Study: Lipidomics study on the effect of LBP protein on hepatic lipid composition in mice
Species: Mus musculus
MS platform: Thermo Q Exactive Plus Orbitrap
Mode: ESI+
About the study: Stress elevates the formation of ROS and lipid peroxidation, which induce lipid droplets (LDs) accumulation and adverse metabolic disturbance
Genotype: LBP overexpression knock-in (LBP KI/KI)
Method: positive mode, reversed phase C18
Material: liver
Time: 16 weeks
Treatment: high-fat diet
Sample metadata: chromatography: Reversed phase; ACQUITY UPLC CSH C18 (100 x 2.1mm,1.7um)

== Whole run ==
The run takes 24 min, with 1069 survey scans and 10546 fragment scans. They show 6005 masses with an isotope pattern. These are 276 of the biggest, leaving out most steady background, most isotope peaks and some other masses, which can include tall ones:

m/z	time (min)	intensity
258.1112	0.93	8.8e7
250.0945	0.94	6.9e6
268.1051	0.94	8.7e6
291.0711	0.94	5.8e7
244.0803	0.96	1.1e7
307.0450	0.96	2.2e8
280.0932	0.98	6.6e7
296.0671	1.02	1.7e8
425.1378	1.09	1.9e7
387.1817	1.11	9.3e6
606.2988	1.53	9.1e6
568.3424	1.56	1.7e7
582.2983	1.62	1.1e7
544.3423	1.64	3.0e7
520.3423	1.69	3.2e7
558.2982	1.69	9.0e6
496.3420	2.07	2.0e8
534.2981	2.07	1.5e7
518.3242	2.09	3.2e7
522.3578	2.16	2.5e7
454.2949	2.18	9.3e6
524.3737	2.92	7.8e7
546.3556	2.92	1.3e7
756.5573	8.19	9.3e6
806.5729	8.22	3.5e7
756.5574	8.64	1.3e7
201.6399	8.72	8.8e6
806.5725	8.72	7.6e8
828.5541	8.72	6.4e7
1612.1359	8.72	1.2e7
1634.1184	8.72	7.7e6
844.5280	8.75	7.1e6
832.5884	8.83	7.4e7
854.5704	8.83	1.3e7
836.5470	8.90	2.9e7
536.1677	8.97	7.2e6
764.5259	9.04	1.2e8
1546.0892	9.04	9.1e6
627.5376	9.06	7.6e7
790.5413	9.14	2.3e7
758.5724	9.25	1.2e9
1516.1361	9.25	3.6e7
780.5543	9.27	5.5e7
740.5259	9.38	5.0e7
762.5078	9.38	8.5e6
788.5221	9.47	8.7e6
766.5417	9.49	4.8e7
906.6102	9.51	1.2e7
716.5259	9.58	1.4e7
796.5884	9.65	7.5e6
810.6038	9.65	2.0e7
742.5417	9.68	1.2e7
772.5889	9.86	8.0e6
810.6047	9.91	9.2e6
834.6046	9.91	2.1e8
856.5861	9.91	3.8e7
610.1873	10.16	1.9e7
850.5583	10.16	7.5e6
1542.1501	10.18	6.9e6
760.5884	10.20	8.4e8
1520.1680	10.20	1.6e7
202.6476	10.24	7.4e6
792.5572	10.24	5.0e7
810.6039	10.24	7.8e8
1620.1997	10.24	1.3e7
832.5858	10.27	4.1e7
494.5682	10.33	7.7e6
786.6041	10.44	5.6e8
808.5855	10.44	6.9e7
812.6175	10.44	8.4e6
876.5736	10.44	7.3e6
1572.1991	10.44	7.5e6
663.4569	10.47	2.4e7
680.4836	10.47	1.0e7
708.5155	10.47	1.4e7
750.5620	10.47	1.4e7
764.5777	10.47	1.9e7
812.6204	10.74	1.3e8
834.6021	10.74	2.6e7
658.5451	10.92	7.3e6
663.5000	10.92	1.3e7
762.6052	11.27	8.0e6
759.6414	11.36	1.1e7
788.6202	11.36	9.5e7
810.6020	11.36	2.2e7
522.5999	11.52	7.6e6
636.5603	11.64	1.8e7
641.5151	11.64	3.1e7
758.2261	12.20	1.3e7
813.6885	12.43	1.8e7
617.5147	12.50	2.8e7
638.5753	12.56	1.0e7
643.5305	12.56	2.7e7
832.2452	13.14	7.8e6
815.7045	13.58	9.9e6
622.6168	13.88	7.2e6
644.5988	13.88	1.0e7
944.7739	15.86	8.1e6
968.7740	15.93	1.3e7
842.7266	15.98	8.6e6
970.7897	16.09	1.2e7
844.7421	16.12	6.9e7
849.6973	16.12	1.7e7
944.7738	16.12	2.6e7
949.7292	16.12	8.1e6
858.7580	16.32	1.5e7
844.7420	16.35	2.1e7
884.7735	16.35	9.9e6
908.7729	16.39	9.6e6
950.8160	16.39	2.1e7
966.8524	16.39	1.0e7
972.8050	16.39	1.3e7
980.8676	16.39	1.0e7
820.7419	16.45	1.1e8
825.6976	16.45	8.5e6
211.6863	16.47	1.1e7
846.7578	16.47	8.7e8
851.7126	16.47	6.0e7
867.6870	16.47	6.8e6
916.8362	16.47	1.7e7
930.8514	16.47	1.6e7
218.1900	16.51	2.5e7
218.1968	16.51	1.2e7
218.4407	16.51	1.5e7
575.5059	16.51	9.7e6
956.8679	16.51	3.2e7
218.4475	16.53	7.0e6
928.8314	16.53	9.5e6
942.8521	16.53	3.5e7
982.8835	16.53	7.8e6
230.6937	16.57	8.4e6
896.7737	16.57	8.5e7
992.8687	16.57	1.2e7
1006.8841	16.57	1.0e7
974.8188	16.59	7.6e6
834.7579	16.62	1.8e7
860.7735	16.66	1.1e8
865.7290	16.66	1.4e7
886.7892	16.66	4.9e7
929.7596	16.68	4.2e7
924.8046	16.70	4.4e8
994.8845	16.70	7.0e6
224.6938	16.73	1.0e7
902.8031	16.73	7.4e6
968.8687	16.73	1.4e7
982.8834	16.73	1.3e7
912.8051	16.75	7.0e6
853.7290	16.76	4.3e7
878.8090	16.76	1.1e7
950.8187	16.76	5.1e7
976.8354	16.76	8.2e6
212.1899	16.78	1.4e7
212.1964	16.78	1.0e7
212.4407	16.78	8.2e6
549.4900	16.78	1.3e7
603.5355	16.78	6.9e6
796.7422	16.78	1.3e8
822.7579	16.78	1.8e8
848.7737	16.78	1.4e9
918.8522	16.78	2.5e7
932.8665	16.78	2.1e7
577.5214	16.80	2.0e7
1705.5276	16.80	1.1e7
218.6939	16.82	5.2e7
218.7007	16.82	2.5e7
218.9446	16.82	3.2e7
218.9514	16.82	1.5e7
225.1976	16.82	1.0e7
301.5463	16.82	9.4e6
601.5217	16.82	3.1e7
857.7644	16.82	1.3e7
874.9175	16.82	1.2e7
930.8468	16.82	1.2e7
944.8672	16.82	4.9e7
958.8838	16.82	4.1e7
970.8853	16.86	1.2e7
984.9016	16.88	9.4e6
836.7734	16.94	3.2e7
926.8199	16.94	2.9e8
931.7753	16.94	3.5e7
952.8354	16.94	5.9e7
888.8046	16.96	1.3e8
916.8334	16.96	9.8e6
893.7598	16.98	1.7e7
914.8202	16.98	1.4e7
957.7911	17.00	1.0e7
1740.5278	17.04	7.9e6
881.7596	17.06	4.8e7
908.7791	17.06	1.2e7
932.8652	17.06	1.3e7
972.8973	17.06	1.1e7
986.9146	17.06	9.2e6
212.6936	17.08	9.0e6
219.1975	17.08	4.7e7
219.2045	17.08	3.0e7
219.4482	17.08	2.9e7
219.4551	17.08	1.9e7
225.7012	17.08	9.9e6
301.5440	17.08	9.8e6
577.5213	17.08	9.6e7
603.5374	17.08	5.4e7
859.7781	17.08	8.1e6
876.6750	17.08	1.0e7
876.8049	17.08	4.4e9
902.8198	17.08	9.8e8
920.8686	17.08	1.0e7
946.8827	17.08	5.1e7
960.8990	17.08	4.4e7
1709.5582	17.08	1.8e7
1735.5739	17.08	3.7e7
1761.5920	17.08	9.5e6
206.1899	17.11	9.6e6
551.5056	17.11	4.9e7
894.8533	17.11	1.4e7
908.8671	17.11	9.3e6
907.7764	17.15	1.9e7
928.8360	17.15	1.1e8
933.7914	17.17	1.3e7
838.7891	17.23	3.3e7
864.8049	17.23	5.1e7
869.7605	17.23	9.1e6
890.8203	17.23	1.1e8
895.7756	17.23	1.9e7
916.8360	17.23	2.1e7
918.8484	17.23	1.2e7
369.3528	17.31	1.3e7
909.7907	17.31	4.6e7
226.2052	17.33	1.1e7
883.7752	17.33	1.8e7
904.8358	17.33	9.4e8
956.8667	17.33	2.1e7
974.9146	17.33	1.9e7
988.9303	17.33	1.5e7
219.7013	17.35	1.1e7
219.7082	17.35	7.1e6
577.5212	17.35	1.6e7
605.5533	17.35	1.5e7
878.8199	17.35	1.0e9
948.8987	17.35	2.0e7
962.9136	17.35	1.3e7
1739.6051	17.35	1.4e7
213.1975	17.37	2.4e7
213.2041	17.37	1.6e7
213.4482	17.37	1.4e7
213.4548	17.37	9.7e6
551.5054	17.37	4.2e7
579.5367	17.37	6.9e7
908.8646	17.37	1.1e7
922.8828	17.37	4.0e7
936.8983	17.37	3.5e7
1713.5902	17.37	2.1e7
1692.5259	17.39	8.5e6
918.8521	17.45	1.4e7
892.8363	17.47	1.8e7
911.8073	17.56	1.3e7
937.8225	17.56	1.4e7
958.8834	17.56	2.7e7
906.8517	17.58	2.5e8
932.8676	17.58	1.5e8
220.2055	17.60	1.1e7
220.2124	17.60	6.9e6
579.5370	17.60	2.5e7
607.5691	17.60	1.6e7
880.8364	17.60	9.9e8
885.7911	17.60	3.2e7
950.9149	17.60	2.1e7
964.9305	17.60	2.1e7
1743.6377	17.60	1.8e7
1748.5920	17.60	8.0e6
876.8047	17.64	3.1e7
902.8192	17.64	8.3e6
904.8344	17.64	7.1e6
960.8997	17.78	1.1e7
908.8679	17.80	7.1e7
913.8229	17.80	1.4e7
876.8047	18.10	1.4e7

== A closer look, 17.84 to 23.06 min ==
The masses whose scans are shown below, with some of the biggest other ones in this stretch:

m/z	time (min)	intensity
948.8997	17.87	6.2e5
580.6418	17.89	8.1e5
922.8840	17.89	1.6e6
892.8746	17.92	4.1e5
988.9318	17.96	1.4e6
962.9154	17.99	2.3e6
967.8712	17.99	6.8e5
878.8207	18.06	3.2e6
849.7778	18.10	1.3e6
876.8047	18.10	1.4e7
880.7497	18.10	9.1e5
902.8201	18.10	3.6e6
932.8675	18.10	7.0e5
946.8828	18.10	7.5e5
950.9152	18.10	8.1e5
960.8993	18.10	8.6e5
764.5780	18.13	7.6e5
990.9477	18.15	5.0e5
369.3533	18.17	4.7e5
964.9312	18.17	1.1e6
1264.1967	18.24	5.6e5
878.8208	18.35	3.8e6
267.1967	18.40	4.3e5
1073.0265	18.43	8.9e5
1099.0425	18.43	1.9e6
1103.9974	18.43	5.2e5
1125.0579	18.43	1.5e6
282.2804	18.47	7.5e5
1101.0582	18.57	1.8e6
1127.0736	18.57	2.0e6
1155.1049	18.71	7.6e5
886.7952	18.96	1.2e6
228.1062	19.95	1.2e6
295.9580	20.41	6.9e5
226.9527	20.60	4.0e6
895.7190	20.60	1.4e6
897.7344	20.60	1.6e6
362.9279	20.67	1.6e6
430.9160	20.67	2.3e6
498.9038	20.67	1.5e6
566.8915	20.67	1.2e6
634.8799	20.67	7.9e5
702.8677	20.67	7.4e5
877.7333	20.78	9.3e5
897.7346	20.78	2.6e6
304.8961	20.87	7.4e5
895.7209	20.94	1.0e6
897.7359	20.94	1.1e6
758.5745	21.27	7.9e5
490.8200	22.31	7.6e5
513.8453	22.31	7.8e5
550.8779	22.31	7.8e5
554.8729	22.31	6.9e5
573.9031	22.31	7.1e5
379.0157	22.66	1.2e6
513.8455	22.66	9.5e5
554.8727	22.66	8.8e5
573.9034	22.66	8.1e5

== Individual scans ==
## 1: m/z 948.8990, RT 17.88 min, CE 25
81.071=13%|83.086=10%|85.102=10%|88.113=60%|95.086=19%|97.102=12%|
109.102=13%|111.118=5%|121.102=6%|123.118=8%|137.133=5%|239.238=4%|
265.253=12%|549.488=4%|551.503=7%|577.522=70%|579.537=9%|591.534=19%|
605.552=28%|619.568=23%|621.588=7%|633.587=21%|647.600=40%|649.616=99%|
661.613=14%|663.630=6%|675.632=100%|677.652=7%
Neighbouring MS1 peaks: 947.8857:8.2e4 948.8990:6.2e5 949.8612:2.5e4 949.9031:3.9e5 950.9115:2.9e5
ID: Ion formula C60H118NO6+; adduct and structure open. Confidence 0.99. Class: Glycerolipids.
Peak assignments:
677.652: C44H85O4+
675.632: C44H83O4+
649.616: C42H81O4+
647.600: C42H79O4+
633.587: C41H77O4+
621.588: C40H77O4+
579.537: C37H71O4+
577.522: C37H69O4+
239.238: C16H31O+
137.133: C10H17+
123.118: C9H15+
121.102: C9H13+
111.118: C8H15+
109.102: C8H13+
97.102: C7H13+
95.086: C7H11+
85.102: C6H13+
83.086: C6H11+
81.071: C6H9+

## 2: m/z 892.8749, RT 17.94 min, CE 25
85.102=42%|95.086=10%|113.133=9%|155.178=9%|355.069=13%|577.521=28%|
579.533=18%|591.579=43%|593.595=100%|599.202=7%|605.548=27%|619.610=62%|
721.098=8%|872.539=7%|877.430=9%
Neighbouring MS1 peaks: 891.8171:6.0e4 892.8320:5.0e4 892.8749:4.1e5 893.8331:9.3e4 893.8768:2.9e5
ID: Low-mass fragments fit 95.086 C7H11+, 85.102 C6H13+. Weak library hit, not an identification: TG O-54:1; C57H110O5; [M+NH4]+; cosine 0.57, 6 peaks.

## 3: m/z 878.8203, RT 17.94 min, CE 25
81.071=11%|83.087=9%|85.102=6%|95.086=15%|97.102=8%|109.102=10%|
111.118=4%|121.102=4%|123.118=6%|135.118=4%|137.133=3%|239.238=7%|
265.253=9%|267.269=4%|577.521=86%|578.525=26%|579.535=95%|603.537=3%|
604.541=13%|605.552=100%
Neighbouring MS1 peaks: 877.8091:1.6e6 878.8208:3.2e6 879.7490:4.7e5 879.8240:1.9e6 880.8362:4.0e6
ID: Ion formula C55H108NO6+; adduct and structure open.

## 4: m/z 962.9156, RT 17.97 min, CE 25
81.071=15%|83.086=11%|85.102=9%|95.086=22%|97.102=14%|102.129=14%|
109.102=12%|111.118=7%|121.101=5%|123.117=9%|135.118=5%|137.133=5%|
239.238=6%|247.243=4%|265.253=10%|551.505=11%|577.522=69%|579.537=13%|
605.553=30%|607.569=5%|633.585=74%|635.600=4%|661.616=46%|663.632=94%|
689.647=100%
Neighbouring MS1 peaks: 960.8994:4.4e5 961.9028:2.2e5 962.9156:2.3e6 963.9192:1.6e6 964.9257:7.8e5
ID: Ion formula C61H120NO6+; adduct and structure open. Confidence 1.00. Class: Glycerolipids.
Peak assignments:
689.647: C45H85O4+
663.632: C43H83O4+
661.616: C43H81O4+
635.600: C41H79O4+
633.585: C41H77O4+
607.569: C39H75O4+
605.553: C39H73O4+
577.522: C37H69O4+
247.243: C18H31+
137.133: C10H17+
135.118: C10H15+
123.117: C9H15+
121.101: C9H13+
111.118: C8H15+
109.102: C8H13+
97.102: C7H13+
95.086: C7H11+
85.102: C6H13+
83.086: C6H11+
81.071: C6H9+

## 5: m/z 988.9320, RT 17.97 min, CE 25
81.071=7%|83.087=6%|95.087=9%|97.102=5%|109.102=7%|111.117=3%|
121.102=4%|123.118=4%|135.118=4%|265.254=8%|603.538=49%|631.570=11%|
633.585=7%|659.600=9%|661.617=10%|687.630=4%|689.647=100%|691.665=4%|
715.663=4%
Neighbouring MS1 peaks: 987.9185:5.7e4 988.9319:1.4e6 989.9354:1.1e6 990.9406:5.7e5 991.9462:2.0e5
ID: triacylglycerol; TG 60:2; C63H118O6; [M+NH4]+.
Peak assignments:
715.663: C47H87O4+
689.647: C45H85O4+
661.617: C43H81O4+
633.585: C41H77O4+
631.570: C41H75O4+
603.538: C39H71O4+
265.254: C18H33O+
121.102: C9H13+
109.102: C8H13+
97.102: C7H13+
95.087: C7H11+
83.087: C6H11+
81.071: C6H9+

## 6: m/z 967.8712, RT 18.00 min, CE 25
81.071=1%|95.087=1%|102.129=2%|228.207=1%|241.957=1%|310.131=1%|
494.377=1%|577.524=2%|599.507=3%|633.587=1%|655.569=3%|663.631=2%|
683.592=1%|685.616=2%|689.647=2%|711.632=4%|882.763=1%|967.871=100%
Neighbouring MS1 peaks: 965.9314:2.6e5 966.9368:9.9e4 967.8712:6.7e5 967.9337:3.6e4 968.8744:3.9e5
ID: Tentative composition C61H116NaO6+.
Peak assignments:
967.871: precursor
711.632: C45H84NaO4+
689.647: C43H86NaO4+
685.616: C43H82NaO4+
663.631: C41H84NaO4+
655.569: C41H76NaO4+
599.507: C37H68NaO4+
577.524: C37H69O4+
95.087: C7H11+
81.071: C6H9+

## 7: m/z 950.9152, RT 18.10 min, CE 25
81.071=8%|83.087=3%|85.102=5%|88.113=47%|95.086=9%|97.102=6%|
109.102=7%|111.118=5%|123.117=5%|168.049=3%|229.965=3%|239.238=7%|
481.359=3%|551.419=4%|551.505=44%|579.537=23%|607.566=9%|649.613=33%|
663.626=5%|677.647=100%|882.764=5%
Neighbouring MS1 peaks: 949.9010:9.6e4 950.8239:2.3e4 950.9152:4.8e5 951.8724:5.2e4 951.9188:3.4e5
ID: Ion formula C60H120NO6+; adduct and structure open. Confidence 0.99. Class: Glycerolipids.
Peak assignments:
677.647: C44H85O4+
579.537: C37H71O4+
123.117: C9H15+
111.118: C8H15+
109.102: C8H13+
97.102: C7H13+
95.086: C7H11+
85.102: C6H13+
81.071: C6H9+

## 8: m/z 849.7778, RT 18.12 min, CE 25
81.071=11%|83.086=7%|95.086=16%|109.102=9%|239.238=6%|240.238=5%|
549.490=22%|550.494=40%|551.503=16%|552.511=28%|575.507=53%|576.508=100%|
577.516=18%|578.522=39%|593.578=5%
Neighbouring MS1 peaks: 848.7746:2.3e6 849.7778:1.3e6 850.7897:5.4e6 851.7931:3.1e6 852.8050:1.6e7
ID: Ion formula C53H102NO6+; adduct and structure open. What was isolated is the M+1 isotope of that ion.

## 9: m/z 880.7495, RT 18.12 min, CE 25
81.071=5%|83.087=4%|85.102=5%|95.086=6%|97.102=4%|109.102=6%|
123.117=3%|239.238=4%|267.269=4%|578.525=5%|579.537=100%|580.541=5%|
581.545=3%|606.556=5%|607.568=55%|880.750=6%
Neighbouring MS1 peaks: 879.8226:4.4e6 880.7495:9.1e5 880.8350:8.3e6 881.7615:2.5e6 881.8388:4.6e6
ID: Low-mass fragments fit 109.102 C8H13+, 95.086 C7H11+. The spectrum may be mixed.

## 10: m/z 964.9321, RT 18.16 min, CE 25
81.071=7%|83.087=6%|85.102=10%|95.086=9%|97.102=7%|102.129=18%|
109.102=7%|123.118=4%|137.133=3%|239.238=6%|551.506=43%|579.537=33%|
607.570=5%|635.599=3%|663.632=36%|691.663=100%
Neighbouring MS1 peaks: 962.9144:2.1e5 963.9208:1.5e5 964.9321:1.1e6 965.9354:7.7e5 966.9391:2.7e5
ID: Ion formula C61H122NO6+; adduct and structure open. Confidence 0.98. Class: Glycerolipids.
Peak assignments:
691.663: C45H87O4+
663.632: C43H83O4+
607.570: C39H75O4+
579.537: C37H71O4+
239.238: C16H31O+
123.118: C9H15+
109.102: C8H13+
97.102: C7H13+
95.086: C7H11+
85.102: C6H13+
83.087: C6H11+
81.071: C6H9+

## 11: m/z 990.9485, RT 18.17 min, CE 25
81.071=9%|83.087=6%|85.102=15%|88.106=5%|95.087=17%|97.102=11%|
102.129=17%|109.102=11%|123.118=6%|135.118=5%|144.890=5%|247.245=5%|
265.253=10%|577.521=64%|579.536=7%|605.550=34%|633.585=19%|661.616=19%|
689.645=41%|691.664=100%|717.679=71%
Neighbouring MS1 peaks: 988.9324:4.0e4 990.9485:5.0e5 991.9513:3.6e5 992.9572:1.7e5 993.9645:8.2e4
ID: Ion formula C63H124NO6+; adduct and structure open. Confidence 0.99. Class: Glycerolipids.
Peak assignments:
717.679: C47H89O4+
691.664: C45H87O4+
661.616: C43H81O4+
633.585: C41H77O4+
247.245: C18H31+
135.118: C10H15+
123.118: C9H15+
109.102: C8H13+
97.102: C7H13+
95.087: C7H11+
85.102: C6H13+
83.087: C6H11+
81.071: C6H9+

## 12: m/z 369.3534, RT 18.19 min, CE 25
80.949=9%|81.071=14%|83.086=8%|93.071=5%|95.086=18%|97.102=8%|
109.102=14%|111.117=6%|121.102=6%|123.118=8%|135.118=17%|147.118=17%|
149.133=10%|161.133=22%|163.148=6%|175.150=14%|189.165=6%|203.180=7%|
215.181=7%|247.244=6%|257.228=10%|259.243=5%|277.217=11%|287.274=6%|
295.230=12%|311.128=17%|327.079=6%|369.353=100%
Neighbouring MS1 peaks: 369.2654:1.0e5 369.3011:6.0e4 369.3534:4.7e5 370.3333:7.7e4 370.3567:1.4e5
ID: Likely Cholesterol, CC(C)CCCC(C)C1CCC2C3CC=C4CC(O)CCC4(C)C3CCC12C or a close isomer (C27H46O, [M+H-H2O]+). Confidence 0.89. Class: Steroids and steroid derivatives.
Candidates, with the chance of each:
Cholesterol, CC(C)CCCC(C)C1CCC2C3CC=C4CC(O)CCC4(C)C3CCC12C as [M+H-H2O]+, p=0.48
5-beta-cholestan-3-beta,6-beta-diol, CC(C)CCCC(C)C1CCC2C3CC(O)C4CC(O)CCC4(C)C3CCC12C as [M+H-2H2O]+, p=0.11
CCCCCCC(C)C1CCC2C3CC=C4CC(O)CCC4(C)C3CCC12C as [M+H-H2O]+, p=0.10
5beta-cholestane-3alpha,7alpha-diol, CC(C)CCCC(C)C1CCC2C3C(O)CC4CC(O)CCC4(C)C3CCC12C as [M+H-2H2O]+, p=0.04
something else, p=0.27
Peak assignments:
369.353: precursor
257.228: C19H29+
247.244: C18H31+
215.181: C16H23+
203.180: C15H23+
189.165: C14H21+
175.150: C13H19+
161.133: C12H17+
149.133: C11H17+
147.118: C11H15+
135.118: C10H15+
123.118: C9H15+
121.102: C9H13+
111.117: C8H15+
109.102: C8H13+
97.102: C7H13+
95.086: C7H11+
93.071: C7H9+
83.086: C6H11+
81.071: C6H9+

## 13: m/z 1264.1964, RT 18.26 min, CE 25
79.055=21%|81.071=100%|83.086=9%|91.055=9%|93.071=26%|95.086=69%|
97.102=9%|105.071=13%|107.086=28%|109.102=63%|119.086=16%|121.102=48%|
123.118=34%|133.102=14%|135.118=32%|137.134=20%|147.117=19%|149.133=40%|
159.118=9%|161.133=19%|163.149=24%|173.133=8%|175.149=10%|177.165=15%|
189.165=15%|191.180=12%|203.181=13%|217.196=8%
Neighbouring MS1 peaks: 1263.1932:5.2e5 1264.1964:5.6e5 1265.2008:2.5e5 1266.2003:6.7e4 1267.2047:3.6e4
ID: Low-mass fragments fit 173.133 C13H17+, 163.149 C12H19+, 161.133 C12H17+, 159.118 C12H15+, 149.133 C11H17+, 137.134 C10H17+, 135.118 C10H15+, 133.102 C10H13+, 123.118 C9H15+, 121.102 C9H13+, 119.086 C9H11+, 109.102 C8H13+, 107.086 C8H11+, 105.071 C8H9+, 97.102 C7H13+, 95.086 C7H11+, 93.071 C7H9+, 91.055 C7H7+, 83.086 C6H11+, 81.071 C6H9+, 79.055 C6H7+.

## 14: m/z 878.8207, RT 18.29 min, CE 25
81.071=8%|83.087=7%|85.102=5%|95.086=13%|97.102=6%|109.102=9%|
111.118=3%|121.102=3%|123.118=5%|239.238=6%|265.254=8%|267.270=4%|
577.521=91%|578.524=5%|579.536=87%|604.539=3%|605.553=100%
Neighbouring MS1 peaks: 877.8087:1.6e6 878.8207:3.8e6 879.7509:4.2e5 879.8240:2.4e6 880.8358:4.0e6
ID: [M+NH4]+ of TG 52:1, C55H104O6 (rule-based lipid annotation). Only the total of carbons and double bonds is known.
Peak assignments:
265.254: C18H33O+
239.238: C16H31O+
123.118: C9H15+
109.102: C8H13+
97.102: C7H13+
95.086: C7H11+
85.102: C6H13+
83.087: C6H11+
81.071: C6H9+

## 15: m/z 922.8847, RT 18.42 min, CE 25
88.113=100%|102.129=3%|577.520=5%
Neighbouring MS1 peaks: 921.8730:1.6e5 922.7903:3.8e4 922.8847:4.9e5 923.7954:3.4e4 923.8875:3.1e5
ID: Ion formula C58H116NO6+; adduct and structure open. Confidence 0.99. Class: Glycerolipids.

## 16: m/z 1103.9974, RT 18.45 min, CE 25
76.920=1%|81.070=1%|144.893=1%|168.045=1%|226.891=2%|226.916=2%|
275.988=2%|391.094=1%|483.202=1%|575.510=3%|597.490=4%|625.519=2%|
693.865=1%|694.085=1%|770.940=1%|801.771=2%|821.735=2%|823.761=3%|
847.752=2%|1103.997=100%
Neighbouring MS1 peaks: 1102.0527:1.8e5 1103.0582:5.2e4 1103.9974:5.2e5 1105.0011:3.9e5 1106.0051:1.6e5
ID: Tentative composition C71H132NaO6+. This ion alone may not settle the call.

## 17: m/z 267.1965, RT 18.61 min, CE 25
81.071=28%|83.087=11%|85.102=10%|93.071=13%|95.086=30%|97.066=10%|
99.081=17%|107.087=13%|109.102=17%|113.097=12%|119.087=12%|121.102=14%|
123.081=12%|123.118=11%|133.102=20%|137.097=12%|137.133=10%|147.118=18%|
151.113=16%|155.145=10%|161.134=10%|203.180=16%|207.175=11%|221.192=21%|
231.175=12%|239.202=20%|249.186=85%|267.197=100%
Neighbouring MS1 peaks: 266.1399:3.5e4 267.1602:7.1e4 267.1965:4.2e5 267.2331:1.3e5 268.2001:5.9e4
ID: Ion formula C16H27O3+; adduct and structure open. Confidence 1.00.
Peak assignments:
267.197: precursor
239.202: C15H27O2+ (loss of CO)
221.192: C15H25O+ (loss of CH2O2)
203.180: C15H23+ (loss of CH2O2 + H2O)
161.134: C12H17+
155.145: C10H19O+
151.113: C10H15O+
147.118: C11H15+
137.133: C10H17+
137.097: C9H13O+
133.102: C10H13+
123.118: C9H15+
123.081: C8H11O+
121.102: C9H13+
119.087: C9H11+
113.097: C7H13O+
109.102: C8H13+
107.087: C8H11+
99.081: C6H11O+
97.066: C6H9O+
95.086: C7H11+
93.071: C7H9+
85.102: C6H13+
83.087: C6H11+
81.071: C6H9+

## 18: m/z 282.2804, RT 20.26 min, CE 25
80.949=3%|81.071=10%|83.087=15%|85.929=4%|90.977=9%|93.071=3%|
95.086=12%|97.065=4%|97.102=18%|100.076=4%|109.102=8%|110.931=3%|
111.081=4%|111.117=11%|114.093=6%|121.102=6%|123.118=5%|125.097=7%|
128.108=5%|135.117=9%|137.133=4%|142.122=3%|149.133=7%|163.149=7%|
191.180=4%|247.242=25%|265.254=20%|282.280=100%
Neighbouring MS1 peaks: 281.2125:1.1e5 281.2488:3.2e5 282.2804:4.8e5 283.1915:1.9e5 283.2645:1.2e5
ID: Ion formula C18H36NO+; adduct and structure open. Confidence 1.00. Class: Fatty Acyls.
Peak assignments:
282.280: precursor
265.254: C18H33O+ (loss of NH3)
149.133: C11H17+
137.133: C10H17+
135.117: C10H15+
128.108: C7H14NO+
125.097: C8H13O+
123.118: C9H15+
121.102: C9H13+
114.093: C6H12NO+
111.117: C8H15+
111.081: C7H11O+
109.102: C8H13+
100.076: C5H10NO+
97.102: C7H13+
97.065: C6H9O+
95.086: C7H11+
93.071: C7H9+
83.087: C6H11+
81.071: C6H9+

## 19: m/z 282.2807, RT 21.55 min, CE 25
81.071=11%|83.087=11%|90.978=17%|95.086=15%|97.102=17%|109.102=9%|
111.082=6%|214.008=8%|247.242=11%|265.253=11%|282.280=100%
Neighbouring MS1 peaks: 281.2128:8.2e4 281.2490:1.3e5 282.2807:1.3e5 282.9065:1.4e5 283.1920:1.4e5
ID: Ion formula C18H36NO+; adduct and structure open. Confidence 1.00. Class: Fatty Acyls.
Peak assignments:
282.280: precursor
111.082: C7H11O+
109.102: C8H13+
97.102: C7H13+
95.086: C7H11+
83.087: C6H11+
81.071: C6H9+

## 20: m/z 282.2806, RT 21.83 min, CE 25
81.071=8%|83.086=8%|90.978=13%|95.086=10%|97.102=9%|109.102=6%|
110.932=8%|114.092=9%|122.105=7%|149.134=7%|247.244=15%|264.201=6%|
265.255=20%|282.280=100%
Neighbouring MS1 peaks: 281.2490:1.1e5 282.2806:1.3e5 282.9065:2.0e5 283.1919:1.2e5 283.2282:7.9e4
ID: Ion formula C18H36NO+; adduct and structure open. Confidence 1.00. Class: Fatty Acyls.
Peak assignments:
282.280: precursor
265.255: C18H33O+ (loss of NH3)
247.244: C18H31+ (loss of H2O + NH3)
149.134: C11H17+
114.092: C6H12NO+
109.102: C8H13+
97.102: C7H13+
95.086: C7H11+
83.086: C6H11+
81.071: C6H9+

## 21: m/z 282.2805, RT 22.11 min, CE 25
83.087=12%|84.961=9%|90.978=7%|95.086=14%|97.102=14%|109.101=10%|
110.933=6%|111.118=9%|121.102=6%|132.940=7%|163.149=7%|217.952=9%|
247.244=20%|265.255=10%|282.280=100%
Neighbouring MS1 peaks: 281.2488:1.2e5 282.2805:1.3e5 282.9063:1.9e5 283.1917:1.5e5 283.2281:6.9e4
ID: Ion formula C18H36NO+; adduct and structure open. Confidence 1.00.
Peak assignments:
282.280: precursor
265.255: C18H33O+ (loss of NH3)
247.244: C18H31+ (loss of H2O + NH3)
121.102: C9H13+
111.118: C8H15+
97.102: C7H13+
95.086: C7H11+
83.087: C6H11+

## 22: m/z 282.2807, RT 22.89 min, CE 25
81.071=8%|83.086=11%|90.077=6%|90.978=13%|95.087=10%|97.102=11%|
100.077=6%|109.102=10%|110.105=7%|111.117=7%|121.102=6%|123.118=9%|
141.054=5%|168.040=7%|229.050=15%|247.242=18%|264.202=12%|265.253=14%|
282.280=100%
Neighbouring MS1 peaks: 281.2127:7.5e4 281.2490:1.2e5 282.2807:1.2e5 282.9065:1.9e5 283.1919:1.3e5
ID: Ion formula C18H36NO+; adduct and structure open.

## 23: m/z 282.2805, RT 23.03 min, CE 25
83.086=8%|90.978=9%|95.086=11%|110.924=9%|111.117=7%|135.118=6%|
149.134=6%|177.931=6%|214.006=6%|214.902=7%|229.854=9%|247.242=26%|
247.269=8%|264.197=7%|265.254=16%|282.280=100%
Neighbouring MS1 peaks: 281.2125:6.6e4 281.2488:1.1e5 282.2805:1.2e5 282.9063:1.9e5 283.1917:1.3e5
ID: Ion formula C18H36NO+; adduct and structure open.

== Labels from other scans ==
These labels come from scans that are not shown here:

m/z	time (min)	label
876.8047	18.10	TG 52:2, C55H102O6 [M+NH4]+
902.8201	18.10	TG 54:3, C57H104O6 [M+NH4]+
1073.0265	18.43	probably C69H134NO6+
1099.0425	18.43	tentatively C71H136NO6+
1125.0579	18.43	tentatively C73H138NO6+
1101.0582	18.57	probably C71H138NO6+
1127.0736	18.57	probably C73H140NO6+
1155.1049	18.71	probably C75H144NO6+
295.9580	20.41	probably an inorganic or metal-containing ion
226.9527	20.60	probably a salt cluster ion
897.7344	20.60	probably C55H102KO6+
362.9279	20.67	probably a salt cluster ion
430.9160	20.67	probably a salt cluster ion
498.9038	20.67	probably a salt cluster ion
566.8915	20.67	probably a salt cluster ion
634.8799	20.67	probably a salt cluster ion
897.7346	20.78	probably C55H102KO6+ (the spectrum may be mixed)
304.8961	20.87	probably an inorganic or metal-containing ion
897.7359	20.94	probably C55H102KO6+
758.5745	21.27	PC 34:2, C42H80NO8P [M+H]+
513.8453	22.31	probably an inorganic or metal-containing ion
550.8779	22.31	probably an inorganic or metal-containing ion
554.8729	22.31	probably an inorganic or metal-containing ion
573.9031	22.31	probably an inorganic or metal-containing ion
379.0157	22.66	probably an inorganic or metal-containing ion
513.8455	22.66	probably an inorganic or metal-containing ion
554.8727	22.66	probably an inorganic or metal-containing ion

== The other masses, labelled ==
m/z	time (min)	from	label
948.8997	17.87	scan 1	C60H118NO6+
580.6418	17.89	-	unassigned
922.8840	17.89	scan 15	C58H116NO6+
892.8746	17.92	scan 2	unassigned
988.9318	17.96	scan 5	TG 60:2, C63H118O6 [M+NH4]+
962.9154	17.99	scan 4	C61H120NO6+
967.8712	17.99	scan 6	tentatively C61H116NaO6+
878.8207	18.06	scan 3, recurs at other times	probably C55H108NO6+ (perhaps background, or a peak's tail)
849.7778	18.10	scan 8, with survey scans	probably an isotope peak of 848.7746
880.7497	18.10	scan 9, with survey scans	probably an isotope peak of 879.7492
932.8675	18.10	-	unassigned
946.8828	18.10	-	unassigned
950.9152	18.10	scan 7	C60H120NO6+
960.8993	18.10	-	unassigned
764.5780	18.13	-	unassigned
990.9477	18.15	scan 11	C63H124NO6+
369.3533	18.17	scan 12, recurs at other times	likely Cholesterol or an isomer, C27H46O [M+H-H2O]+ (perhaps background, or a peak's tail)
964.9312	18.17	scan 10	C61H122NO6+
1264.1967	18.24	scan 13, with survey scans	probably an isotope peak of 1263.1932
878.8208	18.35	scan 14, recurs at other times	TG 52:1, C55H104O6 [M+NH4]+ (perhaps background, or a peak's tail)
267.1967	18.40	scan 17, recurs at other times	C16H27O3+ (perhaps background, or a peak's tail)
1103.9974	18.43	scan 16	tentatively C71H132NaO6+
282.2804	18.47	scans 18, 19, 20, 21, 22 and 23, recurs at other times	C18H36NO+ (perhaps background, or a peak's tail)
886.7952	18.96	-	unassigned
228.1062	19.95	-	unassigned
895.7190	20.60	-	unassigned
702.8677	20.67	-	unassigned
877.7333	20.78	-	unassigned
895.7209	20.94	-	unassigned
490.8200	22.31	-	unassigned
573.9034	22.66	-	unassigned